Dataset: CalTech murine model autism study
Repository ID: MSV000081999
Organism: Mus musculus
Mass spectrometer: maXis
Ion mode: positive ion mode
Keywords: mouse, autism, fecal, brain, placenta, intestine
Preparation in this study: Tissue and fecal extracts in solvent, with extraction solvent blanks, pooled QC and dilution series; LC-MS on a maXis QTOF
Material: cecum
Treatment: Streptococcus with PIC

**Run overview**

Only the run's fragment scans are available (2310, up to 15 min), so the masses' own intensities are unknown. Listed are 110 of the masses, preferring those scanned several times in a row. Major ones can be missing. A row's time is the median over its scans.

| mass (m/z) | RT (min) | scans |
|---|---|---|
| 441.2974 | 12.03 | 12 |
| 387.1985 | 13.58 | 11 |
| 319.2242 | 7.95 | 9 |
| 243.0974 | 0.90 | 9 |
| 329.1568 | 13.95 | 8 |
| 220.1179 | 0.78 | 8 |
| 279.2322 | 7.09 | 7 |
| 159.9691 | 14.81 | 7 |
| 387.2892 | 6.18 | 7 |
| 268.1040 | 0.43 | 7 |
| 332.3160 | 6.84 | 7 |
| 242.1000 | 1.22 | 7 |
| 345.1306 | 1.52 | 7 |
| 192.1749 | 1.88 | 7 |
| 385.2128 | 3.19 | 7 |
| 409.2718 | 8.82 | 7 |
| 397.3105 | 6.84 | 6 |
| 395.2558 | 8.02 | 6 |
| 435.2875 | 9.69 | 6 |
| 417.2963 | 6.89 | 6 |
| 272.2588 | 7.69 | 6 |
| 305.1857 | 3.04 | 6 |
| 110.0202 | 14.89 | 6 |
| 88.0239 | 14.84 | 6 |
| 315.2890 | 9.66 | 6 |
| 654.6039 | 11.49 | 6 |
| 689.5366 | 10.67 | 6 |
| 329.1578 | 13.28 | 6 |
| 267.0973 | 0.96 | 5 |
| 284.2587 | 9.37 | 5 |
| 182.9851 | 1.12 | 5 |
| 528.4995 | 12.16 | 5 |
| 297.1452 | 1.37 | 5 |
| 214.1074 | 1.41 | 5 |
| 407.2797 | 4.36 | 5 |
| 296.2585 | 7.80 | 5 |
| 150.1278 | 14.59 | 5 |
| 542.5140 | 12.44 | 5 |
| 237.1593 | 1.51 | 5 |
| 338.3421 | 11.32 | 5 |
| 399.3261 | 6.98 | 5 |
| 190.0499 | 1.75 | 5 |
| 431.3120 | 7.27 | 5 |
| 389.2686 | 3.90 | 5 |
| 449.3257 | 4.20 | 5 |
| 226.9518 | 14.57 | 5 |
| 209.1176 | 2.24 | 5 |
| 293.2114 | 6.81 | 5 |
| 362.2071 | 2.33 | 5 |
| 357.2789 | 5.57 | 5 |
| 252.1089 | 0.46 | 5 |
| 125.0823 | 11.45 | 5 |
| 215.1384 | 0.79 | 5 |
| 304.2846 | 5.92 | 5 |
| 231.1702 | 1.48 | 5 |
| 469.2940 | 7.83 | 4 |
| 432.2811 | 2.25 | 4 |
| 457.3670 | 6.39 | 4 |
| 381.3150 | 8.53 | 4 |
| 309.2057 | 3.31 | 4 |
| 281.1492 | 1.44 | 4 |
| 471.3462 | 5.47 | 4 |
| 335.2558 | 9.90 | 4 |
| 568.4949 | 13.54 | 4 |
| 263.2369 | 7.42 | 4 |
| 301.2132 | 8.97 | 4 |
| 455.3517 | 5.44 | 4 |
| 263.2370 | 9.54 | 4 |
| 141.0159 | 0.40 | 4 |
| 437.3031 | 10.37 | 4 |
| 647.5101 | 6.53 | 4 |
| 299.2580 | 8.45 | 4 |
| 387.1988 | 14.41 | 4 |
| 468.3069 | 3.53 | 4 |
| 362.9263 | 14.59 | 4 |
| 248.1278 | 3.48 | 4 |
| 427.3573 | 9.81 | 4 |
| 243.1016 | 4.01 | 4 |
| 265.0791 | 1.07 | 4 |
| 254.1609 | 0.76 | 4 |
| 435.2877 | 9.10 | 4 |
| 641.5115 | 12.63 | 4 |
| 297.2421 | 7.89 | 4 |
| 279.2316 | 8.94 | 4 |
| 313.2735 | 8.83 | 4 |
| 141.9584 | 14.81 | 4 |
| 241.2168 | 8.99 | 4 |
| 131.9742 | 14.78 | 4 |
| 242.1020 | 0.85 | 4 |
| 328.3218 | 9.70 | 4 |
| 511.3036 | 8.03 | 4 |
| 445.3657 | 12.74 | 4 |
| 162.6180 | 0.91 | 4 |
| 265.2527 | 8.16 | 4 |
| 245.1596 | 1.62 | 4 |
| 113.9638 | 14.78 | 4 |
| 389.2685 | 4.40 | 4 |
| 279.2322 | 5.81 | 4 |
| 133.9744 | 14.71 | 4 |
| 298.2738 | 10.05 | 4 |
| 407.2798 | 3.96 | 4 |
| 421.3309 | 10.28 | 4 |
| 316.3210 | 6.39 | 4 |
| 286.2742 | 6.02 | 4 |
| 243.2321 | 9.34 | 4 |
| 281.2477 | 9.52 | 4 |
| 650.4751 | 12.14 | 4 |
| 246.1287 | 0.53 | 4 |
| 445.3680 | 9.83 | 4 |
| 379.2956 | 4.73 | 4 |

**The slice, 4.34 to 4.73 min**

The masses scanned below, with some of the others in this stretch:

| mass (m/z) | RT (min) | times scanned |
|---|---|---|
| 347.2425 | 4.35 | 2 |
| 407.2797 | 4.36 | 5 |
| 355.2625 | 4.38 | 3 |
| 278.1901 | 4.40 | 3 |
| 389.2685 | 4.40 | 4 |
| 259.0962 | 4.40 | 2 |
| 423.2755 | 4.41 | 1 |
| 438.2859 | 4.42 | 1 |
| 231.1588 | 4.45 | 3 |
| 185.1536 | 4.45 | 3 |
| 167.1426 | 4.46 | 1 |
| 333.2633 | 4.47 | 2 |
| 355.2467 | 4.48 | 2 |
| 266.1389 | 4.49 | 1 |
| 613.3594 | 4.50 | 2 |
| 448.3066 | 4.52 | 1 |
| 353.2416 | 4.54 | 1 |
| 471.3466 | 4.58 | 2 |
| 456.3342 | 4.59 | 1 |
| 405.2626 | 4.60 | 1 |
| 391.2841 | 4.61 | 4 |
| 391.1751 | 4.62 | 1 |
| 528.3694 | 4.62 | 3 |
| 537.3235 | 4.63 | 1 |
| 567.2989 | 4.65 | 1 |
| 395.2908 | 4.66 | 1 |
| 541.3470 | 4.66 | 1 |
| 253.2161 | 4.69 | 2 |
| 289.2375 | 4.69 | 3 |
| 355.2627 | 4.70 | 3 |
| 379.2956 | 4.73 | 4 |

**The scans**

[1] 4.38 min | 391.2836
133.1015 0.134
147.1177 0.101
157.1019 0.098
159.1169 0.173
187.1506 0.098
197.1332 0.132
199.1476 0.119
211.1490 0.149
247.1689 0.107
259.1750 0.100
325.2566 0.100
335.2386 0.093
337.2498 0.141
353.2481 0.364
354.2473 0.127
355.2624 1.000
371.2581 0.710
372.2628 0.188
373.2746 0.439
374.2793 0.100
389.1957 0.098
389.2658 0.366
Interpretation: Composition C24H39O4+; not identified further. (p = 1.00). Likely class: Steroids and steroid derivatives.
Peaks: 133.1015 = C10H13+; 147.1177 = C11H15+; 157.1019 = C12H13+; 159.1169 = C12H15+; 197.1332 = C15H17+; 199.1476 = C15H19+; 211.1490 = C16H19+; 247.1689 = C16H23O2+; 355.2624 = C24H35O2+; 373.2746 = C24H37O3+

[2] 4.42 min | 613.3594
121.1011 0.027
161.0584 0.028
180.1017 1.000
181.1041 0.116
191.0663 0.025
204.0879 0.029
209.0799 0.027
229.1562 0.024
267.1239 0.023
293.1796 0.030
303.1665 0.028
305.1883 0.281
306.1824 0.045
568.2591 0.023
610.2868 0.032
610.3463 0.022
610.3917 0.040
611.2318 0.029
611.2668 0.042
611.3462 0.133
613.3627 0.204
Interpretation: Best ion formula, uncertain: C33H49N4O7+. (p = 0.70).
Peaks: 180.1017 = C10H14NO2+; 306.1824 = C16H24N3O3+; 613.3627 = C33H49N4O7+ (precursor)

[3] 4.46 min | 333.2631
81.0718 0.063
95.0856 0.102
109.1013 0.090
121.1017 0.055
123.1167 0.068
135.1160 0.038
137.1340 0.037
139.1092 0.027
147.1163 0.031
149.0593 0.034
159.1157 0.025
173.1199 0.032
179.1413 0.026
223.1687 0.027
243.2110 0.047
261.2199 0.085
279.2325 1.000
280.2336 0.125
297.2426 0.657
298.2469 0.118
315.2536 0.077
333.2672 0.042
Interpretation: Ion C18H37O5+, likely [M+H]+ of C18H36O5; structure open. (p = 0.99).
Peaks: 95.0856 = C7H11+; 109.1013 = C8H13+; 121.1017 = C9H13+; 123.1167 = C9H15+; 243.2110 = C18H27+; 261.2199 = C18H29O+; 279.2325 = C18H31O2+; 297.2426 = C18H33O3+; 315.2536 = C18H35O4+; 333.2672 = C18H37O5+ (precursor)

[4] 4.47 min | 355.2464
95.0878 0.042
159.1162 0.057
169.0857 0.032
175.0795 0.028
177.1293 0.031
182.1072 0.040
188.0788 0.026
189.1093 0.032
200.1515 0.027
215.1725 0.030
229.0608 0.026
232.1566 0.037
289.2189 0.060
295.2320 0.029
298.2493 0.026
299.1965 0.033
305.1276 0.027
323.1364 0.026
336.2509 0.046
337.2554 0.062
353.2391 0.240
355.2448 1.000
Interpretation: Comes out with scan 3, and the two masses fit one molecule, C18H36O5, as [M+H]+ there and [M+Na]+ here. So this ion is probably C18H36NaO5+.

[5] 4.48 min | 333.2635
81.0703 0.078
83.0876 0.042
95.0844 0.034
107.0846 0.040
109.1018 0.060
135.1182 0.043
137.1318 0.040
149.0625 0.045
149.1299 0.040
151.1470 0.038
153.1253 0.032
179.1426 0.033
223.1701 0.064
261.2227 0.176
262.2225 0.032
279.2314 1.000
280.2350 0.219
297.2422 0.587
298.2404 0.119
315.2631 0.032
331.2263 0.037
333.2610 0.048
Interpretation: Ion C18H37O5+, likely [M+H]+ of C18H36O5; structure open. (p = 0.97). Likely class: Fatty Acyls.
Peaks: 81.0703 = C6H9+; 109.1018 = C8H13+; 135.1182 = C10H15+; 261.2227 = C18H29O+; 279.2314 = C18H31O2+; 297.2422 = C18H33O3+; 333.2610 = C18H37O5+ (precursor)

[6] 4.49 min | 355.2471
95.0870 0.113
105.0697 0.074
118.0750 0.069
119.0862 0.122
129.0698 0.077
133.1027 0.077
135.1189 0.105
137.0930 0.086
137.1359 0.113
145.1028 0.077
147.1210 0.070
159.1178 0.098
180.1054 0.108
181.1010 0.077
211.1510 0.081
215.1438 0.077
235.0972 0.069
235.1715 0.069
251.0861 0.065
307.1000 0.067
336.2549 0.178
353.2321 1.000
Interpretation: Elutes with scan 3, and the two masses fit one molecule, C18H36O5, as [M+H]+ there and [M+Na]+ here. From this scan alone: Fragments with one fitting formula: 159.1178 C12H15+, 129.0698 C10H9+, 119.0862 C9H11+, 105.0697 C8H9+.

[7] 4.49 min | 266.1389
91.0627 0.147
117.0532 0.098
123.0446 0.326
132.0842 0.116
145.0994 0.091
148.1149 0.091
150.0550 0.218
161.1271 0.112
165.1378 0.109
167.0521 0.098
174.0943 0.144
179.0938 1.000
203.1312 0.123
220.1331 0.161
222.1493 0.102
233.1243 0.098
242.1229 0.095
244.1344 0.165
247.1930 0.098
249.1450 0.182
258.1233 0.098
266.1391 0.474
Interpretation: Best ion formula, uncertain: C14H20NO4+. (p = 0.84).
Peaks: 123.0446 = C7H7O2+; 150.0550 = C8H8NO2+; 220.1331 = C13H18NO2+; 222.1493 = C13H20NO2+; 266.1391 = C14H20NO4+ (precursor)

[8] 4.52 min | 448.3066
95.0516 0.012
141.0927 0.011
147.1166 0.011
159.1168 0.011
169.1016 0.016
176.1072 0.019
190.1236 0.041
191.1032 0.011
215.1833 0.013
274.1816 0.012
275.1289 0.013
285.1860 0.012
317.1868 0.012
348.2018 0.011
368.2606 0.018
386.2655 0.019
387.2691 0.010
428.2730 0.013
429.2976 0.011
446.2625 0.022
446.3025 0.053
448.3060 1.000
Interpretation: Best ion formula, uncertain: C26H42NO5+.

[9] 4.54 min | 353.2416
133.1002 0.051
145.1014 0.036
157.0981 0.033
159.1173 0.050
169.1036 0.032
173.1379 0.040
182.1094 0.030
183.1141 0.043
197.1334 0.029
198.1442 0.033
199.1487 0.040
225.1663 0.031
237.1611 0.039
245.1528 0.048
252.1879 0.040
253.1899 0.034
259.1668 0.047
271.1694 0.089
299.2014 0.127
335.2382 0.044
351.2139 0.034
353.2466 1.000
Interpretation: Fragments with one fitting formula: 159.1173 C12H15+, 145.1014 C11H13+.

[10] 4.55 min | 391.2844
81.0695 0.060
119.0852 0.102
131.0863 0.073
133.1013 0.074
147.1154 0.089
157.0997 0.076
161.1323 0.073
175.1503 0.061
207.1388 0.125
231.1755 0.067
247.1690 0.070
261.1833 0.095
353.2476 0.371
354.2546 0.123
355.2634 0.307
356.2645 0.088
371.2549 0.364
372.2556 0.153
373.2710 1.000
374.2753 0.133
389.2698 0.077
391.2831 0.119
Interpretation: Composition C24H39O4+; not identified further. (p = 1.00).
Peaks: 81.0695 = C6H9+; 119.0852 = C9H11+; 131.0863 = C10H11+; 133.1013 = C10H13+; 161.1323 = C12H17+; 207.1388 = C13H19O2+; 231.1755 = C16H23O+; 247.1690 = C16H23O2+; 261.1833 = C17H25O2+; 355.2634 = C24H35O2+; 373.2710 = C24H37O3+; 391.2831 = C24H39O4+ (precursor)
Candidates, with the chance of each: 0.06 3beta-Hydroxy-11-oxo-5beta-cholan-24-oic Acid, CC(CCC(=O)O)C1CCC2C3CCC4CC(O)CCC4(C)C3C(=O)CC12C as [M+H]+; 0.04 cholic acid, CC(CCC(=O)O)C1CCC2C3C(O)CC4CC(O)CCC4(C)C3CC(O)C12C as [M+H-H2O]+; 0.04 3a,7k-chenodeoxy-cholic-acid, CC(CCC(=O)O)C1CCC2C3C(=O)CC4CC(O)CCC4(C)C3CCC12C as [M+H]+; 0.86 other

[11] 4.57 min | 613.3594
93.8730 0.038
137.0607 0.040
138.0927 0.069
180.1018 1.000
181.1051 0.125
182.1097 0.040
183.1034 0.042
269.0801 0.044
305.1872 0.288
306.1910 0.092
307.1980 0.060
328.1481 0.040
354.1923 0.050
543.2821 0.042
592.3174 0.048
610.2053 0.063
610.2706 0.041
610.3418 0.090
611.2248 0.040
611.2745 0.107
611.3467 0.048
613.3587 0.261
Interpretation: Best ion formula, uncertain: C33H49N4O7+. (p = 0.61).
Peaks: 137.0607 = C8H9O2+; 138.0927 = C8H12NO+; 180.1018 = C10H14NO2+; 305.1872 = C17H25N2O3+; 307.1980 = C12H27N4O5+; 354.1923 = C18H28NO6+; 543.2821 = C28H39N4O7+; 613.3587 = C33H49N4O7+ (precursor)

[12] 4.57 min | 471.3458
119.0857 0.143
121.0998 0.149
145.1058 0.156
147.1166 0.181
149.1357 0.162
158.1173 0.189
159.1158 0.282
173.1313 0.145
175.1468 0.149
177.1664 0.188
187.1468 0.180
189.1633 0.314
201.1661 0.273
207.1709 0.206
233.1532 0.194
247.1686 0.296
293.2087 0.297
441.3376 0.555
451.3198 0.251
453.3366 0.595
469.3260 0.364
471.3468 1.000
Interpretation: Ion C30H47O4+, likely [M+H]+ of C30H46O4; structure open. (p = 0.84).
Peaks: 119.0857 = C9H11+; 147.1166 = C11H15+; 159.1158 = C12H15+; 173.1313 = C13H17+; 175.1468 = C13H19+; 187.1468 = C14H19+; 189.1633 = C14H21+; 233.1532 = C15H21O2+; 247.1686 = C16H23O2+; 441.3376 = C29H45O3+; 453.3366 = C30H45O3+; 471.3468 = C30H47O4+ (precursor)

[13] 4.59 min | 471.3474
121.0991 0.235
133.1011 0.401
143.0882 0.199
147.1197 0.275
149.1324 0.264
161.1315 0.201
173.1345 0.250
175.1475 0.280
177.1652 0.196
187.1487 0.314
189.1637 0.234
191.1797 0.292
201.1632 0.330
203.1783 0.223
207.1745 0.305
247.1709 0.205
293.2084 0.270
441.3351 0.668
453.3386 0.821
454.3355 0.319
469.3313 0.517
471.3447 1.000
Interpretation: Ion C30H47O4+, likely [M+H]+ of C30H46O4; structure open. (p = 0.87).
Peaks: 133.1011 = C10H13+; 149.1324 = C11H17+; 161.1315 = C12H17+; 175.1475 = C13H19+; 177.1652 = C13H21+; 187.1487 = C14H19+; 189.1637 = C14H21+; 191.1797 = C14H23+; 201.1632 = C15H21+; 203.1783 = C15H23+; 207.1745 = C14H23O+; 247.1709 = C16H23O2+; 441.3351 = C29H45O3+; 453.3386 = C30H45O3+; 471.3447 = C30H47O4+ (precursor)
Candidates for C30H48O5 [M+H-H2O]+, with the chance of each: 0.16 Asiatic Acid, CC1CCC2(C(=O)O)CCC3(C)C(=CCC4C5(C)CC(O)C(O)C(C)(CO)C5CCC43C)C2C1C; 0.84 other

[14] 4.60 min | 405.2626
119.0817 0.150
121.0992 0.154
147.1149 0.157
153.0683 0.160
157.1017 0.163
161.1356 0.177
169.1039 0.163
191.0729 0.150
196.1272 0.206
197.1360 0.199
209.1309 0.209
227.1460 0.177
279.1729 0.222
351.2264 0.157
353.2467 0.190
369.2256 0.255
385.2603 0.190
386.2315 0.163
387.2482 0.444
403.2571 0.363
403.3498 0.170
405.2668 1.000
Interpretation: Best ion formula, uncertain: C24H37O5+. Much of the strong signal is not assigned to this ion.

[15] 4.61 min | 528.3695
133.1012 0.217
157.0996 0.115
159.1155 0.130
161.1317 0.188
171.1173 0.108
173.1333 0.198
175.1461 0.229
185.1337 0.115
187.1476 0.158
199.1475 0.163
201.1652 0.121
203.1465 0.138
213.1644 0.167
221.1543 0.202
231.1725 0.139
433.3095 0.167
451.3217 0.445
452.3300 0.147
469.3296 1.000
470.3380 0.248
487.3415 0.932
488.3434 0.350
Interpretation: Best ion formula, uncertain: C32H50NO5+. (p = 0.56).
Peaks: 133.1012 = C10H13+; 161.1317 = C12H17+; 171.1173 = C13H15+; 173.1333 = C13H17+; 185.1337 = C14H17+; 187.1476 = C14H19+; 199.1475 = C15H19+; 201.1652 = C15H21+; 213.1644 = C16H21+; 221.1543 = C14H21O2+; 231.1725 = C16H23O+; 433.3095 = C30H41O2+; 451.3217 = C30H43O3+; 469.3296 = C30H45O4+; 487.3415 = C30H47O5+

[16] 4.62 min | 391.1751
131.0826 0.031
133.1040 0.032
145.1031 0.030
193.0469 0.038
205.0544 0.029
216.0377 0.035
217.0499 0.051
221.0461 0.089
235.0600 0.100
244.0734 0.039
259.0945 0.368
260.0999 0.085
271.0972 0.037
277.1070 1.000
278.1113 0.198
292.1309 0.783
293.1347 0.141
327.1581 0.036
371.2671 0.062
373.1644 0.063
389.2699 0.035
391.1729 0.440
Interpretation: Best ion formula, uncertain: C21H27O7+. (p = 0.64).
Peaks: 217.0499 = C12H9O4+; 221.0461 = C11H9O5+; 235.0600 = C12H11O5+; 259.0945 = C15H15O4+; 277.1070 = C15H17O5+; 373.1644 = C21H25O6+; 391.1729 = C21H27O7+ (precursor)

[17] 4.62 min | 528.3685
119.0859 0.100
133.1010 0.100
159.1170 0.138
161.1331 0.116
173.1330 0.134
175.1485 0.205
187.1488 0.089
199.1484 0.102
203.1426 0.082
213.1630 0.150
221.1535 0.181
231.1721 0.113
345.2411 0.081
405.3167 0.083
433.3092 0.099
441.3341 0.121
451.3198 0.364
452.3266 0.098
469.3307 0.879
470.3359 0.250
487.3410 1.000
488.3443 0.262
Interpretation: Best ion formula, uncertain: C32H50NO5+. (p = 0.56).
Peaks: 119.0859 = C9H11+; 133.1010 = C10H13+; 159.1170 = C12H15+; 161.1331 = C12H17+; 173.1330 = C13H17+; 175.1485 = C13H19+; 187.1488 = C14H19+; 199.1484 = C15H19+; 203.1426 = C14H19O+; 213.1630 = C16H21+; 221.1535 = C14H21O2+; 345.2411 = C22H33O3+; 405.3167 = C29H41O+; 433.3092 = C30H41O2+; 441.3341 = C29H45O3+; 451.3198 = C30H43O3+; 469.3307 = C30H45O4+; 487.3410 = C30H47O5+

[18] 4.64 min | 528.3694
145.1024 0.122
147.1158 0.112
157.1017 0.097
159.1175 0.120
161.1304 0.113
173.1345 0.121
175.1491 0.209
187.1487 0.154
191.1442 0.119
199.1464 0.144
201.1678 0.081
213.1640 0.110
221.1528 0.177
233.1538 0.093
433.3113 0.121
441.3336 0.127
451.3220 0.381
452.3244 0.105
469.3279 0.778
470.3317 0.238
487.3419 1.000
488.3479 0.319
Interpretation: Best ion formula, uncertain: C32H50NO5+. (p = 0.56).
Peaks: 145.1024 = C11H13+; 147.1158 = C11H15+; 157.1017 = C12H13+; 159.1175 = C12H15+; 175.1491 = C13H19+; 187.1487 = C14H19+; 191.1442 = C13H19O+; 213.1640 = C16H21+; 221.1528 = C14H21O2+; 233.1538 = C15H21O2+; 433.3113 = C30H41O2+; 441.3336 = C29H45O3+; 451.3220 = C30H43O3+; 469.3279 = C30H45O4+; 487.3419 = C30H47O5+

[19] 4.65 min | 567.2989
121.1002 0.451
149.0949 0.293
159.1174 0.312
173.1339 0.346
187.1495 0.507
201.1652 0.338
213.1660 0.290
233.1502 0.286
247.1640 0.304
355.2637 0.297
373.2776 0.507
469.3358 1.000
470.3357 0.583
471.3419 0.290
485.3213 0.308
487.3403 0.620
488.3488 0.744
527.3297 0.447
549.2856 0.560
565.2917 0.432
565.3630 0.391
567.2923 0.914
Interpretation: Mass differences fit SO3 to 487.3403. Fragments with one fitting formula: 159.1174 C12H15+.

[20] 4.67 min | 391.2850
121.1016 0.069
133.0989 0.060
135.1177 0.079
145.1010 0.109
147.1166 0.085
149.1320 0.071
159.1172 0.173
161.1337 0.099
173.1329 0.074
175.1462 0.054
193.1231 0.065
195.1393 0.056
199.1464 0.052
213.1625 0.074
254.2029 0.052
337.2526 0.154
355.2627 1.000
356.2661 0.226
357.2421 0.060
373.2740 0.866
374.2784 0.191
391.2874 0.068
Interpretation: Composition C24H39O4+; not identified further. (p = 1.00).
Peaks: 121.1016 = C9H13+; 135.1177 = C10H15+; 145.1010 = C11H13+; 147.1166 = C11H15+; 149.1320 = C11H17+; 159.1172 = C12H15+; 161.1337 = C12H17+; 173.1329 = C13H17+; 193.1231 = C12H17O2+; 195.1393 = C12H19O2+; 213.1625 = C16H21+; 337.2526 = C24H33O+; 355.2627 = C24H35O2+; 357.2421 = C23H33O3+; 373.2740 = C24H37O3+; 391.2874 = C24H39O4+ (precursor)

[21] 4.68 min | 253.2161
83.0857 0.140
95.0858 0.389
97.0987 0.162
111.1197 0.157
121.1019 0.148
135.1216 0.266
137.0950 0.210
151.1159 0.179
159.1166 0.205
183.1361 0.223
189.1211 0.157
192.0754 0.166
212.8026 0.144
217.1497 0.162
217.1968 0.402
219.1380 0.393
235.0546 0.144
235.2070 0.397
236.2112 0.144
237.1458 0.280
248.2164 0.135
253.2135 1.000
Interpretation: Mass differences fit H2O to 235.2070, 2 H2O to 217.1968. Fragments with one fitting formula: 121.1019 C9H13+, 95.0858 C7H11+, 83.0857 C6H11+.

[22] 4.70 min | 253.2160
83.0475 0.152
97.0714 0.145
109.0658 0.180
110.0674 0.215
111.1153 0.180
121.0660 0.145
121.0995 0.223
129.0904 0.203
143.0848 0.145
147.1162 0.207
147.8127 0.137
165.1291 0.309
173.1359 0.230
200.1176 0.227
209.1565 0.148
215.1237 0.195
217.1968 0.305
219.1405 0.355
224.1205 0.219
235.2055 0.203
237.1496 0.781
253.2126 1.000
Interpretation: Mass differences fit H2O to 235.2055. Fragments with one fitting formula: 109.0658 C7H9O+.

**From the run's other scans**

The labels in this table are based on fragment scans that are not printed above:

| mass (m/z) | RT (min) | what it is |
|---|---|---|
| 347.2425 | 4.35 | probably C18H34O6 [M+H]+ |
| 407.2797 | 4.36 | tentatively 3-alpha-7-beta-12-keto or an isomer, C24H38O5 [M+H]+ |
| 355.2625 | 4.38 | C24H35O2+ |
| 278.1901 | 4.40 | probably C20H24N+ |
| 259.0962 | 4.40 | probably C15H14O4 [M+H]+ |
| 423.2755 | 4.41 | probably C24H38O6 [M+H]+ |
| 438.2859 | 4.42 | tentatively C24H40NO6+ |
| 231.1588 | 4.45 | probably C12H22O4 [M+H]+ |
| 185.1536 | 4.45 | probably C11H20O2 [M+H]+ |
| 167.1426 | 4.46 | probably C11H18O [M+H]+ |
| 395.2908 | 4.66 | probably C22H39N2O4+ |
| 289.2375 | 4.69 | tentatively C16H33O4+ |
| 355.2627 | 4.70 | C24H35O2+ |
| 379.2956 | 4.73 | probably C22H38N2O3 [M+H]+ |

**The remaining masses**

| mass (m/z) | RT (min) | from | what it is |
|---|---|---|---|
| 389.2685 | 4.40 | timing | probably [M+H-H2O]+ of the molecule that gives 407.2797 (tentatively 3-alpha-7-beta-12-keto or an isomer) |
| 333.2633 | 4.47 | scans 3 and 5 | probably C18H36O5 [M+H]+ |
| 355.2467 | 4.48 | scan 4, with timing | probably [M+Na]+ of the molecule that gives 333.2633 (C18H36O5) |
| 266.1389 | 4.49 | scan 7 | tentatively C14H20NO4+ |
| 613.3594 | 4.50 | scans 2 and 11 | tentatively C33H49N4O7+ |
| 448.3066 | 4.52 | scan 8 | tentatively C26H42NO5+ |
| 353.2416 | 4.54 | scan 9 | unknown |
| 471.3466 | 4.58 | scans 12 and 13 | probably C30H46O4 [M+H]+ |
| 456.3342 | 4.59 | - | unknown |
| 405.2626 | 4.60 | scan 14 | tentatively C24H37O5+ (the spectrum may be mixed) |
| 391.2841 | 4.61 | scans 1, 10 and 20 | C24H39O4+ |
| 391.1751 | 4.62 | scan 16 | tentatively C21H27O7+ |
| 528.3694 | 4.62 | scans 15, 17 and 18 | tentatively C32H50NO5+ |
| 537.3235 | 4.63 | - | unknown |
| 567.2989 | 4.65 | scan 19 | unknown |
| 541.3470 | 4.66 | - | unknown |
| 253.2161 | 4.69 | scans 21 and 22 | unknown |

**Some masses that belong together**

- At 4.36 min, 2 masses probably come from one molecule, tentatively 3-alpha-7-beta-12-keto or an isomer (C24H38O5): 407.2797 [M+H]+ and 389.2685 [M+H-H2O]+.
- At 4.47 min, 2 masses probably come from one molecule, C18H36O5: 333.2633 [M+H]+ and 355.2467 [M+Na]+.